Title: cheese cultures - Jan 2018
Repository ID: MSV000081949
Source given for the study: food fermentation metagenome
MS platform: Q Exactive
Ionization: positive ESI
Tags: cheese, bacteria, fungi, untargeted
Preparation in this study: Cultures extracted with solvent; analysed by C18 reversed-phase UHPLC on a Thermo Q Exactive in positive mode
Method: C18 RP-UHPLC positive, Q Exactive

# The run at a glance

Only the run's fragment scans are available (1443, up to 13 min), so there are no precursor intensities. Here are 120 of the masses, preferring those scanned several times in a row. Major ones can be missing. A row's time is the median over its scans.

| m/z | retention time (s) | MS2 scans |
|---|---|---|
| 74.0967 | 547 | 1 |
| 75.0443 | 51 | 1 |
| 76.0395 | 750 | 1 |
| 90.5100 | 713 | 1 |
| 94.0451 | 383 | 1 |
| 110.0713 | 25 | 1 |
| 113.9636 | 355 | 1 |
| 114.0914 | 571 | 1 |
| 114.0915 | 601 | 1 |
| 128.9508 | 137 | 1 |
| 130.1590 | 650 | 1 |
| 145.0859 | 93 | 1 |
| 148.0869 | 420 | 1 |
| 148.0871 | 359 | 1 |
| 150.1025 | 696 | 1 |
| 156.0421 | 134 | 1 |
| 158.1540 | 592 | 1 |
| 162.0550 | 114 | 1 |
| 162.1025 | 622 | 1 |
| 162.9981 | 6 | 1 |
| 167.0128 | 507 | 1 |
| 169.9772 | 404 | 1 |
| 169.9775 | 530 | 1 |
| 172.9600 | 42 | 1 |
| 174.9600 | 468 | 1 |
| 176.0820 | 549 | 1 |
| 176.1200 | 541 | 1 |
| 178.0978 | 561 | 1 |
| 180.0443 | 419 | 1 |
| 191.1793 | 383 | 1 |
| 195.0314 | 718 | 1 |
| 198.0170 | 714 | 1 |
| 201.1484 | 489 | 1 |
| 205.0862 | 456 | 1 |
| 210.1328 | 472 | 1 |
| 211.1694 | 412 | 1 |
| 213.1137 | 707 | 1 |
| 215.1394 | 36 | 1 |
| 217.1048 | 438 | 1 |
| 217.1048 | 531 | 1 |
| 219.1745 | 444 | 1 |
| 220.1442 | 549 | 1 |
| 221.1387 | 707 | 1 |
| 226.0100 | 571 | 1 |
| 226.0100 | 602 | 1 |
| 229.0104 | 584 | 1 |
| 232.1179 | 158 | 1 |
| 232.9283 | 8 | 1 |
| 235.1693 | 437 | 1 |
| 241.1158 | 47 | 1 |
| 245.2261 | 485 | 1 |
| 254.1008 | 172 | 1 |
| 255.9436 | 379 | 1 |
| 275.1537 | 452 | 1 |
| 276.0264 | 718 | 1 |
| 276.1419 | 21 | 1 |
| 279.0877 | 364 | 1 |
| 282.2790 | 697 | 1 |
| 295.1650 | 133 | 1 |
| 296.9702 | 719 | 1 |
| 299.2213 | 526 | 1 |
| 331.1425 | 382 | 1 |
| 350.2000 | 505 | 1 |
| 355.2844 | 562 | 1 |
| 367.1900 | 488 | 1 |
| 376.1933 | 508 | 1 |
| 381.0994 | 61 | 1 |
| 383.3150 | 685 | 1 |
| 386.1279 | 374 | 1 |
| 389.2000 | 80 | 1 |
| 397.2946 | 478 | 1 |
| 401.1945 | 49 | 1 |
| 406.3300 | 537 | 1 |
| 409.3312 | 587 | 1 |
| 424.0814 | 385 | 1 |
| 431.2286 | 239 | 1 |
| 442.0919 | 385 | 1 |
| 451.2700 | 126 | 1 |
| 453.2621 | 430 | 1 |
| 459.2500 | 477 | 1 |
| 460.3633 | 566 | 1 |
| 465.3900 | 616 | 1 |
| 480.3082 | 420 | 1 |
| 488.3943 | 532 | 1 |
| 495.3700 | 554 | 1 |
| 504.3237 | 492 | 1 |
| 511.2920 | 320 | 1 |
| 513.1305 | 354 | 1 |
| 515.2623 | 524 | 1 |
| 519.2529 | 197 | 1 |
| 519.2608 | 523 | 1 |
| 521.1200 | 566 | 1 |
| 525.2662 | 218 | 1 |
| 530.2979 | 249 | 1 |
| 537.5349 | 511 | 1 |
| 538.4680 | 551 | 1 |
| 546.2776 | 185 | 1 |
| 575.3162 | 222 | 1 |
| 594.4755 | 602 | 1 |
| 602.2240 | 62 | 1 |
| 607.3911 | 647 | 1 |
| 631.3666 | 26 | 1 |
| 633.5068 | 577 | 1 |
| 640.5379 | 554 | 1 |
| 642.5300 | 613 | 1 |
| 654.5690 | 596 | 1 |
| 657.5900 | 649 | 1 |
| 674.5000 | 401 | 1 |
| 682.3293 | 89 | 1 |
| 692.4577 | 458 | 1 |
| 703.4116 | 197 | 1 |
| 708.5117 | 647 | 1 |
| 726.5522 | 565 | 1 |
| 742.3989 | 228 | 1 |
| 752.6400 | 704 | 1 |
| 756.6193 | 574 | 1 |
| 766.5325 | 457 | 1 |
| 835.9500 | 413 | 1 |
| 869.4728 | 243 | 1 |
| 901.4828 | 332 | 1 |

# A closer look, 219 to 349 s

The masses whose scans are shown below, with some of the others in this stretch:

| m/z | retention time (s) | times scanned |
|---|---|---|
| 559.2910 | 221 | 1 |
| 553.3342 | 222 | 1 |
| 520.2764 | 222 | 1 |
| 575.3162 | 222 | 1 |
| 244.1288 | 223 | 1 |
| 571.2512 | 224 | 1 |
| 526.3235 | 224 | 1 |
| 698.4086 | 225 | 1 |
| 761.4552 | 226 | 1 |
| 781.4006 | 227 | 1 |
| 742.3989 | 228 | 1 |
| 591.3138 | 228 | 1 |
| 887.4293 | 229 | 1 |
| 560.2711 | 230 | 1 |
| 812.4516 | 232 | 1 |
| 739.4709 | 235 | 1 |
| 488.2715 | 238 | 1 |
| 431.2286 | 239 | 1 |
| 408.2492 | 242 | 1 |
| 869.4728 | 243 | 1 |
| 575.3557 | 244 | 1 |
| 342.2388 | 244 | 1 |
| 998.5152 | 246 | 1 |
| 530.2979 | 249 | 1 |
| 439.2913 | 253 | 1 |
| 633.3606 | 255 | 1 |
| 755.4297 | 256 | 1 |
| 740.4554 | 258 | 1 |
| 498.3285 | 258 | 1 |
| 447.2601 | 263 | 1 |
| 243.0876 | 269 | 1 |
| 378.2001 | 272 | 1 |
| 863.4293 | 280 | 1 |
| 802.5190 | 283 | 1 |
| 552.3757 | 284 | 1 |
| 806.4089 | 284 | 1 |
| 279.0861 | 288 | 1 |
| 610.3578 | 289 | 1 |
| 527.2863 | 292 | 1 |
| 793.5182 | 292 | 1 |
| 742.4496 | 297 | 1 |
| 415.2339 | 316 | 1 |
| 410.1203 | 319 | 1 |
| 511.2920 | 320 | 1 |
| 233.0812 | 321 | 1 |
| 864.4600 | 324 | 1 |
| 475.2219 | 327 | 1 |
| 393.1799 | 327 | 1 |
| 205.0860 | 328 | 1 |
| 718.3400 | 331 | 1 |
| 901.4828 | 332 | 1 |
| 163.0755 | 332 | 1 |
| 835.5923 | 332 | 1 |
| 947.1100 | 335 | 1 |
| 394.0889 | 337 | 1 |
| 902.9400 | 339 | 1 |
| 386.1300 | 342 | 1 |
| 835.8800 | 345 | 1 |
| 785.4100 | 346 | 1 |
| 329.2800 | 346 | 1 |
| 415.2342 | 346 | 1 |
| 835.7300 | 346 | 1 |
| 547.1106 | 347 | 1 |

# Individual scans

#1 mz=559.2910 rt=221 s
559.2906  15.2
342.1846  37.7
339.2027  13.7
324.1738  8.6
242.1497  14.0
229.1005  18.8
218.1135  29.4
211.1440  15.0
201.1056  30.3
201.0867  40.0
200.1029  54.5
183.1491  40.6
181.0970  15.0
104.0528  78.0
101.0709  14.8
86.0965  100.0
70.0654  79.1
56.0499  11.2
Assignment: Likely formula C24H42N6O7S ([M+H]+, ion C24H43N6O7S+). Confidence 0.98. Likely class: Polypeptides.
Possible structures for C24H42N6O7S [M+H]+ (probability):
- CCC(C)C(NC(=O)C1CCCN1C(=O)C(N)CCSC)C(=O)NC(CCC(N)=O)C(=O)NC(C)C(=O)O 0.29
- CSCCC(N)C(=O)N1CCCC1C(=O)NC(CC(C)C)C(=O)NC(CCC(N)=O)C(=O)NC(C)C(=O)O (in silico) 0.05
- not listed 0.66
Assigned peaks:
- 56.0499 C3H6N+
- 70.0654 C4H8N+
- 86.0965 C5H12N+
- 101.0709 C4H9N2O+
- 104.0528 C4H10NS+
- 181.0970 C9H13N2O2+
- 183.1491 C10H19N2O+
- 200.1029 C8H14N3O3+
- 201.0867 C8H13N2O4+
- 201.1056 C9H17N2OS+
- 211.1440 C11H19N2O2+
- 218.1135 C8H16N3O4+
- 242.1497 C11H20N3O3+
- 324.1738 C16H26N3O2S+
- 339.2027 C16H27N4O4+
- 342.1846 C16H28N3O3S+
- 559.2906 C24H43N6O7S+ precursor

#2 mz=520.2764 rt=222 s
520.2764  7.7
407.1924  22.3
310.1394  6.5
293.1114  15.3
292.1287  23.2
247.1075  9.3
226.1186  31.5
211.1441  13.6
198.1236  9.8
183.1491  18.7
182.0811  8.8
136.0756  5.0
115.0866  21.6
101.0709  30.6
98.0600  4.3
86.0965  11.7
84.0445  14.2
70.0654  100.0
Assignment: Likely formula C25H37N5O7 ([M+H]+, ion C25H38N5O7+). Confidence 1.00.
Assigned peaks:
- 70.0654 C4H8N+
- 84.0445 C4H6NO+
- 86.0965 C5H12N+
- 98.0600 C5H8NO+
- 101.0709 C4H9N2O+
- 115.0866 C5H11N2O+
- 136.0756 C8H10NO+
- 182.0811 C9H12NO3+
- 183.1491 C10H19N2O+
- 198.1236 C9H16N3O2+
- 211.1441 C11H19N2O2+
- 226.1186 C10H16N3O3+
- 247.1075 C13H15N2O3+
- 292.1287 C14H18N3O4+
- 293.1114 C12H15N5O4+•
- 310.1394 C14H20N3O5+
- 407.1924 C19H27N4O6+
- 520.2764 C25H38N5O7+ precursor

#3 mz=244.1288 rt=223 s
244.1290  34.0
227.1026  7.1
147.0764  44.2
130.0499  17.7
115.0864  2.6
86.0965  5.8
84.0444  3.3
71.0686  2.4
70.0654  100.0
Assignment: Ion formula C10H18N3O4+; adduct and structure open. Confidence 1.00.
Assigned peaks:
- 70.0654 C4H8N+
- 86.0965 C5H12N+
- 130.0499 C5H8NO3+
- 147.0764 C5H11N2O3+ loss of C5H7NO
- 227.1026 C10H15N2O4+ loss of NH3
- 244.1290 C10H18N3O4+ precursor

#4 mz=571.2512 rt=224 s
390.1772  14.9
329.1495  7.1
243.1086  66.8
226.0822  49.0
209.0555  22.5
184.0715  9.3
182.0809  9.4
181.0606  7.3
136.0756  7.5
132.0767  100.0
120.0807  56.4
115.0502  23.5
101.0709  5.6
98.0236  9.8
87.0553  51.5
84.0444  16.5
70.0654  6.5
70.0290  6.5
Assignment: Likely formula C27H34N6O8 ([M+H]+, ion C27H35N6O8+). Confidence 1.00.
Possible structures for C27H34N6O8 [M+H]+ (probability):
- NC(=O)CCC(NC(=O)C(N)CC(N)=O)C(=O)NC(Cc1ccccc1)C(=O)NC(Cc1ccc(O)cc1)C(=O)O (in silico) 0.22
- not listed 0.78
Assigned peaks:
- 70.0290 C3H4NO+
- 70.0654 C4H8N+
- 84.0444 C4H6NO+
- 87.0553 C3H7N2O+
- 98.0236 C4H4NO2+
- 101.0709 C4H9N2O+
- 115.0502 C4H7N2O2+
- 120.0807 C8H10N+
- 132.0767 C4H10N3O2+
- 136.0756 C8H10NO+
- 181.0606 C8H9N2O3+
- 182.0809 C9H12NO3+
- 184.0715 C7H10N3O3+
- 209.0555 C9H9N2O4+
- 226.0822 C9H12N3O4+
- 243.1086 C9H15N4O4+
- 390.1772 C18H24N5O5+

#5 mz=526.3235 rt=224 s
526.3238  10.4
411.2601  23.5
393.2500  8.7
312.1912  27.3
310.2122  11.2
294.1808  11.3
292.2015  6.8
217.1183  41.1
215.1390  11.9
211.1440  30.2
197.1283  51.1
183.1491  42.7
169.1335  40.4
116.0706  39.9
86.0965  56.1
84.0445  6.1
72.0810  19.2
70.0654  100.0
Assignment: Likely formula C25H43N5O7 ([M+H]+, ion C25H44N5O7+). Confidence 1.00.
Assigned peaks:
- 70.0654 C4H8N+
- 72.0810 C4H10N+
- 84.0445 C4H6NO+
- 86.0965 C5H12N+
- 116.0706 C5H10NO2+
- 169.1335 C9H17N2O+
- 183.1491 C10H19N2O+
- 197.1283 C10H17N2O2+
- 211.1440 C11H19N2O2+
- 215.1390 C10H19N2O3+
- 217.1183 C9H17N2O4+
- 292.2015 C16H26N3O2+
- 294.1808 C15H24N3O3+
- 310.2122 C16H28N3O3+
- 312.1912 C15H26N3O4+
- 393.2500 C20H33N4O4+
- 411.2601 C20H35N4O5+
- 526.3238 C25H44N5O7+ precursor

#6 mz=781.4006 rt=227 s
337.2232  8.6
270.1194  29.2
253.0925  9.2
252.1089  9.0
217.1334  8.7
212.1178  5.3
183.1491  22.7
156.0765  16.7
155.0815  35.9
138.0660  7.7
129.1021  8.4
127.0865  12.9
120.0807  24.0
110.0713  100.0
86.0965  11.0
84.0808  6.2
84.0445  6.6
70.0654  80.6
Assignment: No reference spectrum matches. Formula: undetermined. By mass alone: 156.0765 C6H10N3O2+, 155.0815 C7H11N2O2+, 138.0660 C6H8N3O+, 129.1021 C6H13N2O+, 127.0865 C6H11N2O+, 120.0807 C8H10N+, 110.0713 C5H8N3+, 86.0965 C5H12N+, 84.0808 C5H10N+, 84.0445 C4H6NO+, 70.0654 C4H8N+.

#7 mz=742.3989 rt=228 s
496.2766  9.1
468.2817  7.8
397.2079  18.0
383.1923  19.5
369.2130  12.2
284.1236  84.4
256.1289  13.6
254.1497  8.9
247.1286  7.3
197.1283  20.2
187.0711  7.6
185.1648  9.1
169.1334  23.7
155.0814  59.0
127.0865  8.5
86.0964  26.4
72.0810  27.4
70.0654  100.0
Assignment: Likely formula C33H55N7O12 ([M+H]+, ion C33H56N7O12+). Confidence 0.97.
Possible structures for C33H55N7O12 [M+H]+ (probability):
- CCC(C)C(NC(=O)C(CCC(=O)O)NC(=O)CNC(=O)C1CCCN1C(=O)C(N)C(C)C)C(=O)NC(C(=O)NC(CCC(=O)O)C(=O)O)C(C)C 0.43
- CC(C)CC(NC(=O)C(CCC(=O)O)NC(=O)CNC(=O)C1CCCN1C(=O)C(N)C(C)C)C(=O)NC(C(=O)NC(CCC(=O)O)C(=O)O)C(C)C (in silico) 0.03
- not listed 0.54
Assigned peaks:
- 70.0654 C4H8N+
- 72.0810 C4H10N+
- 86.0964 C5H12N+
- 127.0865 C6H11N2O+
- 155.0814 C7H11N2O2+
- 169.1334 C9H17N2O+
- 185.1648 C10H21N2O+
- 187.0711 C7H11N2O4+
- 197.1283 C10H17N2O2+
- 247.1286 C10H19N2O5+
- 254.1497 C12H20N3O3+
- 256.1289 C11H18N3O4+
- 284.1236 C12H18N3O5+

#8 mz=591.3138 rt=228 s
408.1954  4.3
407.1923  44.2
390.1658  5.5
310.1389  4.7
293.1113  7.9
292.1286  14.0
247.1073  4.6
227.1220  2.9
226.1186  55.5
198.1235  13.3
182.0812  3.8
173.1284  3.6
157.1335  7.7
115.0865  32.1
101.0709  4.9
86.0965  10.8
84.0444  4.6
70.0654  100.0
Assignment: Likely formula C28H42N6O8 ([M+H]+, ion C28H43N6O8+). Confidence 1.00.
Possible structures for C28H42N6O8 [M+H]+ (probability):
- CCC(C)C(NC(=O)C(C)N)C(=O)N1CCCC1C(=O)NC(CCC(N)=O)C(=O)NC(Cc1ccc(O)cc1)C(=O)O (in silico) 0.09
- CC(C)CC(NC(=O)C(C)N)C(=O)N1CCCC1C(=O)NC(CCC(N)=O)C(=O)NC(Cc1ccc(O)cc1)C(=O)O (in silico) 0.03
- not listed 0.88
Assigned peaks:
- 70.0654 C4H8N+
- 84.0444 C4H6NO+
- 86.0965 C5H12N+
- 101.0709 C4H9N2O+
- 115.0865 C5H11N2O+
- 157.1335 C8H17N2O+
- 198.1235 C9H16N3O2+
- 226.1186 C10H16N3O3+
- 247.1073 C13H15N2O3+
- 292.1286 C14H18N3O4+
- 310.1389 C14H20N3O5+
- 390.1658 C19H24N3O6+
- 407.1923 C19H27N4O6+

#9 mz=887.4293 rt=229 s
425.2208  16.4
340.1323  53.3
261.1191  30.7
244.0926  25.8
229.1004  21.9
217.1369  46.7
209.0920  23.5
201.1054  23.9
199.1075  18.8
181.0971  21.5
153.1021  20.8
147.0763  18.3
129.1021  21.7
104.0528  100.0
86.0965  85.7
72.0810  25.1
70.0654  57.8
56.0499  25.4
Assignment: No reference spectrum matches. Formula: undetermined. By mass alone: 153.1021 C8H13N2O+, 147.0763 C5H11N2O3+, 129.1021 C6H13N2O+, 86.0965 C5H12N+, 72.0810 C4H10N+, 70.0654 C4H8N+, 56.0499 C3H6N+.

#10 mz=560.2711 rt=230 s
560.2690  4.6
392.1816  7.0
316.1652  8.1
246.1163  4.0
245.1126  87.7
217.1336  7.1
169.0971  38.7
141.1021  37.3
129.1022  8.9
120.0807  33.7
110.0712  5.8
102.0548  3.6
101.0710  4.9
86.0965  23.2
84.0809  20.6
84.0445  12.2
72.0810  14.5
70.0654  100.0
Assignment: Likely CC(N)C(=O)N1CCCC1C(=O)NC(Cc1ccccc1)C(=O)N1CCCC1C(=O)NC(CCC(=O)O)C(=O)O or a close isomer (C27H37N5O8, [M+H]+). Confidence 0.77.
Assigned peaks:
- 70.0654 C4H8N+
- 72.0810 C4H10N+
- 84.0445 C4H6NO+
- 84.0809 C5H10N+
- 86.0965 C5H12N+
- 101.0710 C4H9N2O+
- 110.0712 C5H8N3+
- 120.0807 C8H10N+
- 129.1022 C6H13N2O+
- 141.1021 C7H13N2O+
- 169.0971 C8H13N2O2+
- 217.1336 C13H17N2O+
- 245.1126 C10H17N2O5+
- 316.1652 C17H22N3O3+
- 392.1816 C19H26N3O6+
- 560.2690 C27H38N5O8+ precursor

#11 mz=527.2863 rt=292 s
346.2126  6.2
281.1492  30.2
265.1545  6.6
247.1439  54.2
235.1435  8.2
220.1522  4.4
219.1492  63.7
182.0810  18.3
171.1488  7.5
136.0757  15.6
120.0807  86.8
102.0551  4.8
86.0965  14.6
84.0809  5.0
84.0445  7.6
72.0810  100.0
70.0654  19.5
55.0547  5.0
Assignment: [M+H]+ of C28H38N4O6; a weak lead is Val-Phe-Val-Tyr, CC(C)C(N)C(=O)NC(Cc1ccccc1)C(=O)NC(C(=O)NC(Cc1ccc(O)cc1)C(=O)O)C(C)C or something close to it. Confidence 0.52.
Assigned peaks:
- 55.0547 C4H7+
- 70.0654 C4H8N+
- 72.0810 C4H10N+
- 84.0445 C4H6NO+
- 84.0809 C5H10N+
- 86.0965 C5H12N+
- 102.0551 C4H8NO2+
- 120.0807 C8H10N+
- 136.0757 C8H10NO+
- 171.1488 C9H19N2O+
- 182.0810 C9H12NO3+
- 219.1492 C13H19N2O+
- 235.1435 C13H19N2O2+
- 247.1439 C14H19N2O2+
- 265.1545 C14H21N2O3+
- 281.1492 C14H21N2O4+
- 346.2126 C19H28N3O3+

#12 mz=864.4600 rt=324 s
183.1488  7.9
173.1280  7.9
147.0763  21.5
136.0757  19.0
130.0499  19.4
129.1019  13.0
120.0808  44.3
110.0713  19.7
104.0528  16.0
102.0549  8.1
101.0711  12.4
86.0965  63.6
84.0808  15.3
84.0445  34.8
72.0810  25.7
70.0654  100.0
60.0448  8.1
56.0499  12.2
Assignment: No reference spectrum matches. Formula: undetermined. By mass alone: 147.0763 C5H11N2O3+, 136.0757 C8H10NO+, 130.0499 C5H8NO3+, 120.0808 C8H10N+, 110.0713 C5H8N3+, 102.0549 C4H8NO2+, 101.0711 C4H9N2O+, 86.0965 C5H12N+, 84.0808 C5H10N+, 84.0445 C4H6NO+, 72.0810 C4H10N+, 70.0654 C4H8N+, 60.0448 C2H6NO+, 56.0499 C3H6N+.

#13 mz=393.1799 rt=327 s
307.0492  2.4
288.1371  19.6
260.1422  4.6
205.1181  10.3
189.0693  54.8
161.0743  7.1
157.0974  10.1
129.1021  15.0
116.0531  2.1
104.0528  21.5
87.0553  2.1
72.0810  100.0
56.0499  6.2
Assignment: Likely formula C15H28N4O6S ([M+H]+, ion C15H29N4O6S+). Confidence 1.00.
Possible structures for C15H28N4O6S [M+H]+ (probability):
- CSCCC(N)C(=O)NCC(=O)NC(C(=O)NC(CO)C(=O)O)C(C)C (in silico) 0.21
- not listed 0.79
Assigned peaks:
- 56.0499 C3H6N+
- 72.0810 C4H10N+
- 104.0528 C4H10NS+
- 129.1021 C6H13N2O+
- 157.0974 C7H13N2O2+
- 161.0743 C6H13N2OS+
- 205.1181 C8H17N2O4+
- 260.1422 C11H22N3O2S+
- 288.1371 C12H22N3O3S+

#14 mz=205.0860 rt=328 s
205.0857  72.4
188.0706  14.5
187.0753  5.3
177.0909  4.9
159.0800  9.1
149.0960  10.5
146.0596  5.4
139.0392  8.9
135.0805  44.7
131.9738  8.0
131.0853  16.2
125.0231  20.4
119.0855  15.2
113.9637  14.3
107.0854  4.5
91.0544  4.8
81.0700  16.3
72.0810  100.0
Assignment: Ion formula C12H13O3+; adduct and structure open.

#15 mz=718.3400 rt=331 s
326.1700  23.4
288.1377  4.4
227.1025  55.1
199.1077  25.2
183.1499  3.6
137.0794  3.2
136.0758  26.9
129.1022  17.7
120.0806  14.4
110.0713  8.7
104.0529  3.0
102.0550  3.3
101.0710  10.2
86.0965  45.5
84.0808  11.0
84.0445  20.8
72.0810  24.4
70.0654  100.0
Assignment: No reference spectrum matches. Formula: undetermined. By mass alone: 136.0758 C8H10NO+, 129.1022 C6H13N2O+, 120.0806 C8H10N+, 110.0713 C5H8N3+, 101.0710 C4H9N2O+, 86.0965 C5H12N+, 84.0808 C5H10N+, 84.0445 C4H6NO+, 72.0810 C4H10N+, 70.0654 C4H8N+.

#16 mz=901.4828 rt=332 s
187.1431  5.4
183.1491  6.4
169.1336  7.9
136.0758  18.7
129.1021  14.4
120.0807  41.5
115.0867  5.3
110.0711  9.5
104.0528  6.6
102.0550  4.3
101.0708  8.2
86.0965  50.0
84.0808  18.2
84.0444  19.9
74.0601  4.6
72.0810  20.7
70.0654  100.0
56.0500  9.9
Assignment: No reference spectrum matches. Formula: undetermined. By mass alone: 169.1336 C9H17N2O+, 136.0758 C8H10NO+, 129.1021 C6H13N2O+, 120.0807 C8H10N+, 115.0867 C5H11N2O+, 110.0711 C5H8N3+, 101.0708 C4H9N2O+, 86.0965 C5H12N+, 84.0808 C5H10N+, 84.0444 C4H6NO+, 72.0810 C4H10N+, 70.0654 C4H8N+, 56.0500 C3H6N+.

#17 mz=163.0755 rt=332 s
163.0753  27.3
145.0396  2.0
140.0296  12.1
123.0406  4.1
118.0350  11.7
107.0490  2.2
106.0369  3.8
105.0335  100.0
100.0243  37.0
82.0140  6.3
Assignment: Ion formula C10H11O2+; adduct and structure open. Confidence 0.98.
Assigned peaks:
- 105.0335 C7H5O+ loss of C3H6O
- 163.0753 C10H11O2+ precursor

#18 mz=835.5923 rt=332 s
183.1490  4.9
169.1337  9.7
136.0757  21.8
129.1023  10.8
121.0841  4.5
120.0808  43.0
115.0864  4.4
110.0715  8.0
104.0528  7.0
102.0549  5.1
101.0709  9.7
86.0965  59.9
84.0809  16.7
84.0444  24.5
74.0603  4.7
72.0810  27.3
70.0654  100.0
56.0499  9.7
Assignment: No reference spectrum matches. Formula: undetermined. By mass alone: 169.1337 C9H17N2O+, 136.0757 C8H10NO+, 129.1023 C6H13N2O+, 120.0808 C8H10N+, 110.0715 C5H8N3+, 102.0549 C4H8NO2+, 101.0709 C4H9N2O+, 86.0965 C5H12N+, 84.0809 C5H10N+, 84.0444 C4H6NO+, 72.0810 C4H10N+, 70.0654 C4H8N+, 56.0499 C3H6N+.

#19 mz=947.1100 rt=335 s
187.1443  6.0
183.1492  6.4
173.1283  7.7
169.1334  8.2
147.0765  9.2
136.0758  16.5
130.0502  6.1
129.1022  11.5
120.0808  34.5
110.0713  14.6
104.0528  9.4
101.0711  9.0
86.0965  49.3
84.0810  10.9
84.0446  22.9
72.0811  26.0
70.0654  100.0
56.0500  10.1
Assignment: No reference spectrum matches. Formula: undetermined. By mass alone: 173.1283 C8H17N2O2+, 169.1334 C9H17N2O+, 147.0765 C5H11N2O3+, 136.0758 C8H10NO+, 130.0502 C5H8NO3+, 129.1022 C6H13N2O+, 120.0808 C8H10N+, 110.0713 C5H8N3+, 101.0711 C4H9N2O+, 86.0965 C5H12N+, 84.0810 C5H10N+, 84.0446 C4H6NO+, 72.0811 C4H10N+, 70.0654 C4H8N+, 56.0500 C3H6N+.

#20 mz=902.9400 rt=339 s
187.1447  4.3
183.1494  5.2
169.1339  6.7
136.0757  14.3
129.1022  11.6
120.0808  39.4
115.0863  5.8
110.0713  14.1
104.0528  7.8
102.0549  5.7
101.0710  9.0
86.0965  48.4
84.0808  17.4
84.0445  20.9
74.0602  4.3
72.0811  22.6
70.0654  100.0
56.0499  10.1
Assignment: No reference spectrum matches. Formula: undetermined. By mass alone: 169.1339 C9H17N2O+, 136.0757 C8H10NO+, 129.1022 C6H13N2O+, 120.0808 C8H10N+, 115.0863 C5H11N2O+, 110.0713 C5H8N3+, 102.0549 C4H8NO2+, 101.0710 C4H9N2O+, 86.0965 C5H12N+, 84.0808 C5H10N+, 84.0445 C4H6NO+, 72.0811 C4H10N+, 70.0654 C4H8N+, 56.0499 C3H6N+.

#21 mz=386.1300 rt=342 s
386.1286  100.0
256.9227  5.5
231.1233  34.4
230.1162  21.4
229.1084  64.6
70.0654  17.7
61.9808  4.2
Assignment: Likely formula C18H19N5O3S ([M+H]+, ion C18H20N5O3S+). Confidence 0.95. Likely class: Benzene and substituted derivatives.
Possible structures for C18H19N5O3S [M+H]+ (probability):
- Nc1ccc(S(=O)(=O)Nc2nc3ccccc3nc2N2CCOCC2)cc1 0.11
- not listed 0.89
Assigned peaks:
- 70.0654 C4H8N+
- 229.1084 C12H13N4O+
- 230.1162 C12H14N4O+•
- 231.1233 C12H15N4O+
- 386.1286 C18H20N5O3S+ precursor

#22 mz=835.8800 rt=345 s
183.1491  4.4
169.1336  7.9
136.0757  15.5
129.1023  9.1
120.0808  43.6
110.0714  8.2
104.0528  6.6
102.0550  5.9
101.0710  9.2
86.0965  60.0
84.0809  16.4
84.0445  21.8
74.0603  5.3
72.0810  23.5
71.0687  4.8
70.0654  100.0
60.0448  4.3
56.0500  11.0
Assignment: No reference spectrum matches. Formula: undetermined. By mass alone: 169.1336 C9H17N2O+, 136.0757 C8H10NO+, 129.1023 C6H13N2O+, 120.0808 C8H10N+, 110.0714 C5H8N3+, 102.0550 C4H8NO2+, 101.0710 C4H9N2O+, 86.0965 C5H12N+, 84.0809 C5H10N+, 84.0445 C4H6NO+, 74.0603 C3H8NO+, 72.0810 C4H10N+, 70.0654 C4H8N+, 56.0500 C3H6N+.

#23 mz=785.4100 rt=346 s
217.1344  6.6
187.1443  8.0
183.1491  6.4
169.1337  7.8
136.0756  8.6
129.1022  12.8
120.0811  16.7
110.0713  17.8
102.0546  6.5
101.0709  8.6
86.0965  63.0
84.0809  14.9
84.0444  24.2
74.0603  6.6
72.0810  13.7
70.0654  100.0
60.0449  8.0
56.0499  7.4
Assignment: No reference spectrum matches. Formula: undetermined. By mass alone: 169.1337 C9H17N2O+, 136.0756 C8H10NO+, 129.1022 C6H13N2O+, 120.0811 C8H10N+, 110.0713 C5H8N3+, 102.0546 C4H8NO2+, 101.0709 C4H9N2O+, 86.0965 C5H12N+, 84.0809 C5H10N+, 84.0444 C4H6NO+, 74.0603 C3H8NO+, 72.0810 C4H10N+, 70.0654 C4H8N+, 60.0449 C2H6NO+, 56.0499 C3H6N+.

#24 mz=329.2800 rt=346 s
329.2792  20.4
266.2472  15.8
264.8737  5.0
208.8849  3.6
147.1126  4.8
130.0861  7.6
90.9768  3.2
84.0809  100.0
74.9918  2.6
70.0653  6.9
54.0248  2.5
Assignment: [M+H]+ of C18H36N2O3; a weak lead is Lauroyl Lysine, CCCCCCCCCCCC(=O)NCCCCC(N)C(=O)O or something close to it. Confidence 0.64.
Assigned peaks:
- 70.0653 C4H8N+
- 84.0809 C5H10N+
- 130.0861 C6H12NO2+
- 147.1126 C6H15N2O2+
- 266.2472 C17H32NO+ loss of CH5NO2
- 329.2792 C18H37N2O3+ precursor

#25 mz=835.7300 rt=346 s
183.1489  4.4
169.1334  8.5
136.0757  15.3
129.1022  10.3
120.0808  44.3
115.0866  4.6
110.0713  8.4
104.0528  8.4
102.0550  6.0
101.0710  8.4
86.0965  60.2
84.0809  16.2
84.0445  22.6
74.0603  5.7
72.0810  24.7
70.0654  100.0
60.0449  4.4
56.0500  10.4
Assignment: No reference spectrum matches. Formula: undetermined. By mass alone: 169.1334 C9H17N2O+, 136.0757 C8H10NO+, 129.1022 C6H13N2O+, 120.0808 C8H10N+, 110.0713 C5H8N3+, 102.0550 C4H8NO2+, 101.0710 C4H9N2O+, 86.0965 C5H12N+, 84.0809 C5H10N+, 84.0445 C4H6NO+, 74.0603 C3H8NO+, 72.0810 C4H10N+, 70.0654 C4H8N+, 56.0500 C3H6N+.

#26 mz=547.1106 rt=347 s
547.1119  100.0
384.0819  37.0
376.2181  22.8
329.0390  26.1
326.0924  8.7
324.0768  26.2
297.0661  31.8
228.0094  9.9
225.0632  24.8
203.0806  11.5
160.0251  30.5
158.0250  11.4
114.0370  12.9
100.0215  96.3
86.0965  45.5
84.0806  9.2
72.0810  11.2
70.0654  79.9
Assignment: Tentative composition C22H28N4NaO5S3+. Another ion of the same compound would help confirm this. Confidence 0.69.
Assigned peaks:
- 70.0654 C4H8N+
- 72.0810 C4H10N+
- 84.0806 C5H10N+
- 86.0965 C5H12N+
- 100.0215 C4H6NS+
- 114.0370 C5H8NS+
- 158.0250 C4H9NNaO2S+
- 160.0251 C6H10NS2+
- 203.0806 C11H11N2O2+
- 225.0632 C11H10N2NaO2+
- 228.0094 C10H7NNaO2S+
- 547.1119 C22H28N4NaO5S3+ precursor

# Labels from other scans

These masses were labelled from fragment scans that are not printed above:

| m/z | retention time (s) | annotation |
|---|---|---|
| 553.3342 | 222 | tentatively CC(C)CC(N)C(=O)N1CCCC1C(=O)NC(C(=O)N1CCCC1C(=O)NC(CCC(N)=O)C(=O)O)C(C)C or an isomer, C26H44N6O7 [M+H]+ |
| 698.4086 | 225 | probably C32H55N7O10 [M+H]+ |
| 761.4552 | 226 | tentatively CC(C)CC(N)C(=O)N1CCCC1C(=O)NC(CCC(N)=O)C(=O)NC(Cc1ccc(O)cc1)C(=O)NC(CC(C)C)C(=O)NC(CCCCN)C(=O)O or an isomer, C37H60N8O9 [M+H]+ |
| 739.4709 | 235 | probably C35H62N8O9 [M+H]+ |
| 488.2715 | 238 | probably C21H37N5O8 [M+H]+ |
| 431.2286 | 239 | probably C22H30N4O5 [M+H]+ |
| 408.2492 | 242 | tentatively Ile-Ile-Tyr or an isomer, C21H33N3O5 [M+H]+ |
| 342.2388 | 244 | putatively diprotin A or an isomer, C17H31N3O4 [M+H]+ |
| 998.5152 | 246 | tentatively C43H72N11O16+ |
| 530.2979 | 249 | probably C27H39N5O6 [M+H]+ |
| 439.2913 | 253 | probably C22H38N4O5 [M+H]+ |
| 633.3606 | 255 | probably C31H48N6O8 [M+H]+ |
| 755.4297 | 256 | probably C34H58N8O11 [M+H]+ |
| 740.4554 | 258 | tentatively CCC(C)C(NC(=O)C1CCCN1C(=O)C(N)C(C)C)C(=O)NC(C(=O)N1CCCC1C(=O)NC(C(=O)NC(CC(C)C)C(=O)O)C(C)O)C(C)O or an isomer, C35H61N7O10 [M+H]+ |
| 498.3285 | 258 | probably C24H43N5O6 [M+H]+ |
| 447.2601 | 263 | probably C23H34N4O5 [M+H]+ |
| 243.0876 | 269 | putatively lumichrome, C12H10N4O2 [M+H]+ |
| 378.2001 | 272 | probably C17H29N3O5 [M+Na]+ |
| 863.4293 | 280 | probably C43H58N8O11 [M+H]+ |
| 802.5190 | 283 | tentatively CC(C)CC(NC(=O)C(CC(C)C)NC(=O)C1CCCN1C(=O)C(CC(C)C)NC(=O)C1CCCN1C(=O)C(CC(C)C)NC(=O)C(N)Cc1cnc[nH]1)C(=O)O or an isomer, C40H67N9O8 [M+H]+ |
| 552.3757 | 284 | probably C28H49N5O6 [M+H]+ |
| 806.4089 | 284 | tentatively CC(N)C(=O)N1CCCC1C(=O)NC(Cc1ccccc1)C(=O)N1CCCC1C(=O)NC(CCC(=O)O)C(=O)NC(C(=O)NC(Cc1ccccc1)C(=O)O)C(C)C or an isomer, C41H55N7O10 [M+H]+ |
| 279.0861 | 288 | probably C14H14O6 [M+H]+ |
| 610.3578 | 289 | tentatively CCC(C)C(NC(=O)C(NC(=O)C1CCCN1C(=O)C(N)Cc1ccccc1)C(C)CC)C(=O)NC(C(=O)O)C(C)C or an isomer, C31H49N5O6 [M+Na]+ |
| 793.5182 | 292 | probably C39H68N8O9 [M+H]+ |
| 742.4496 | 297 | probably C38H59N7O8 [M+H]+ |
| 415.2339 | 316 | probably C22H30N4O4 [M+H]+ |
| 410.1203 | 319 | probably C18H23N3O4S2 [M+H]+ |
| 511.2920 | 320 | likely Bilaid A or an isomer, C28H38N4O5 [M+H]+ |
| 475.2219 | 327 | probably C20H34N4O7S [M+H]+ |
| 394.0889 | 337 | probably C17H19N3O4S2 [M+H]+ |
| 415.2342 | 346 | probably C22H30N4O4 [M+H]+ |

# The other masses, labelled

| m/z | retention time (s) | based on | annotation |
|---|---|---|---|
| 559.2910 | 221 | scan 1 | probably C24H42N6O7S [M+H]+ |
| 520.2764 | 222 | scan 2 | probably C25H37N5O7 [M+H]+ |
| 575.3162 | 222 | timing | probably [M+Na]+ of the molecule that gives 553.3342 (C26H44N6O7) |
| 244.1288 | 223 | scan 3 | C10H18N3O4+ |
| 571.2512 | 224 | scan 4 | probably C27H34N6O8 [M+H]+ |
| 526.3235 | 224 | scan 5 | probably C25H43N5O7 [M+H]+ |
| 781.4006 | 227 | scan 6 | unknown |
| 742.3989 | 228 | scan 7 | probably C33H55N7O12 [M+H]+ |
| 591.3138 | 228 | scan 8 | probably C28H42N6O8 [M+H]+ |
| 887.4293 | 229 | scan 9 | unknown |
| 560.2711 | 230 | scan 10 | likely CC(N)C(=O)N1CCCC1C(=O)NC(Cc1ccccc1)C(=O)N1CCCC1C(=O)NC(CCC(=O)O)C(=O)O or an isomer, C27H37N5O8 [M+H]+ |
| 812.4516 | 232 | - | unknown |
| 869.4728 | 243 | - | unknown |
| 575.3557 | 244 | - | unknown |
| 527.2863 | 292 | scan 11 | tentatively Val-Phe-Val-Tyr or an isomer, C28H38N4O6 [M+H]+ |
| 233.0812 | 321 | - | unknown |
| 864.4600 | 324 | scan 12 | unknown |
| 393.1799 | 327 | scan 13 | probably C15H28N4O6S [M+H]+ |
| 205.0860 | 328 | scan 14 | probably C12H13O3+ |
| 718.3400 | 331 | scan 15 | unknown |
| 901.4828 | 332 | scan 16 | unknown |
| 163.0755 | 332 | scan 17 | C10H11O2+ |
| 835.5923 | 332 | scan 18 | unknown |
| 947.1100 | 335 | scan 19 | unknown |
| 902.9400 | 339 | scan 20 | unknown |
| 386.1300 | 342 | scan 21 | probably C18H19N5O3S [M+H]+ |
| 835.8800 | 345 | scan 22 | unknown |
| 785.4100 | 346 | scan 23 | unknown |
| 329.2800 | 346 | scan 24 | tentatively Lauroyl Lysine or an isomer, C18H36N2O3 [M+H]+ |
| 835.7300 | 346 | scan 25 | unknown |
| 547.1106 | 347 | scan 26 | tentatively C22H28N4NaO5S3+ |

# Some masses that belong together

- At 222 s, 2 masses probably come from one molecule, tentatively CC(C)CC(N)C(=O)N1CCCC1C(=O)NC(C(=O)N1CCCC1C(=O)NC(CCC(N)=O)C(=O)O)C(C)C or an isomer (C26H44N6O7): 553.3342 [M+H]+ and 575.3162 [M+Na]+.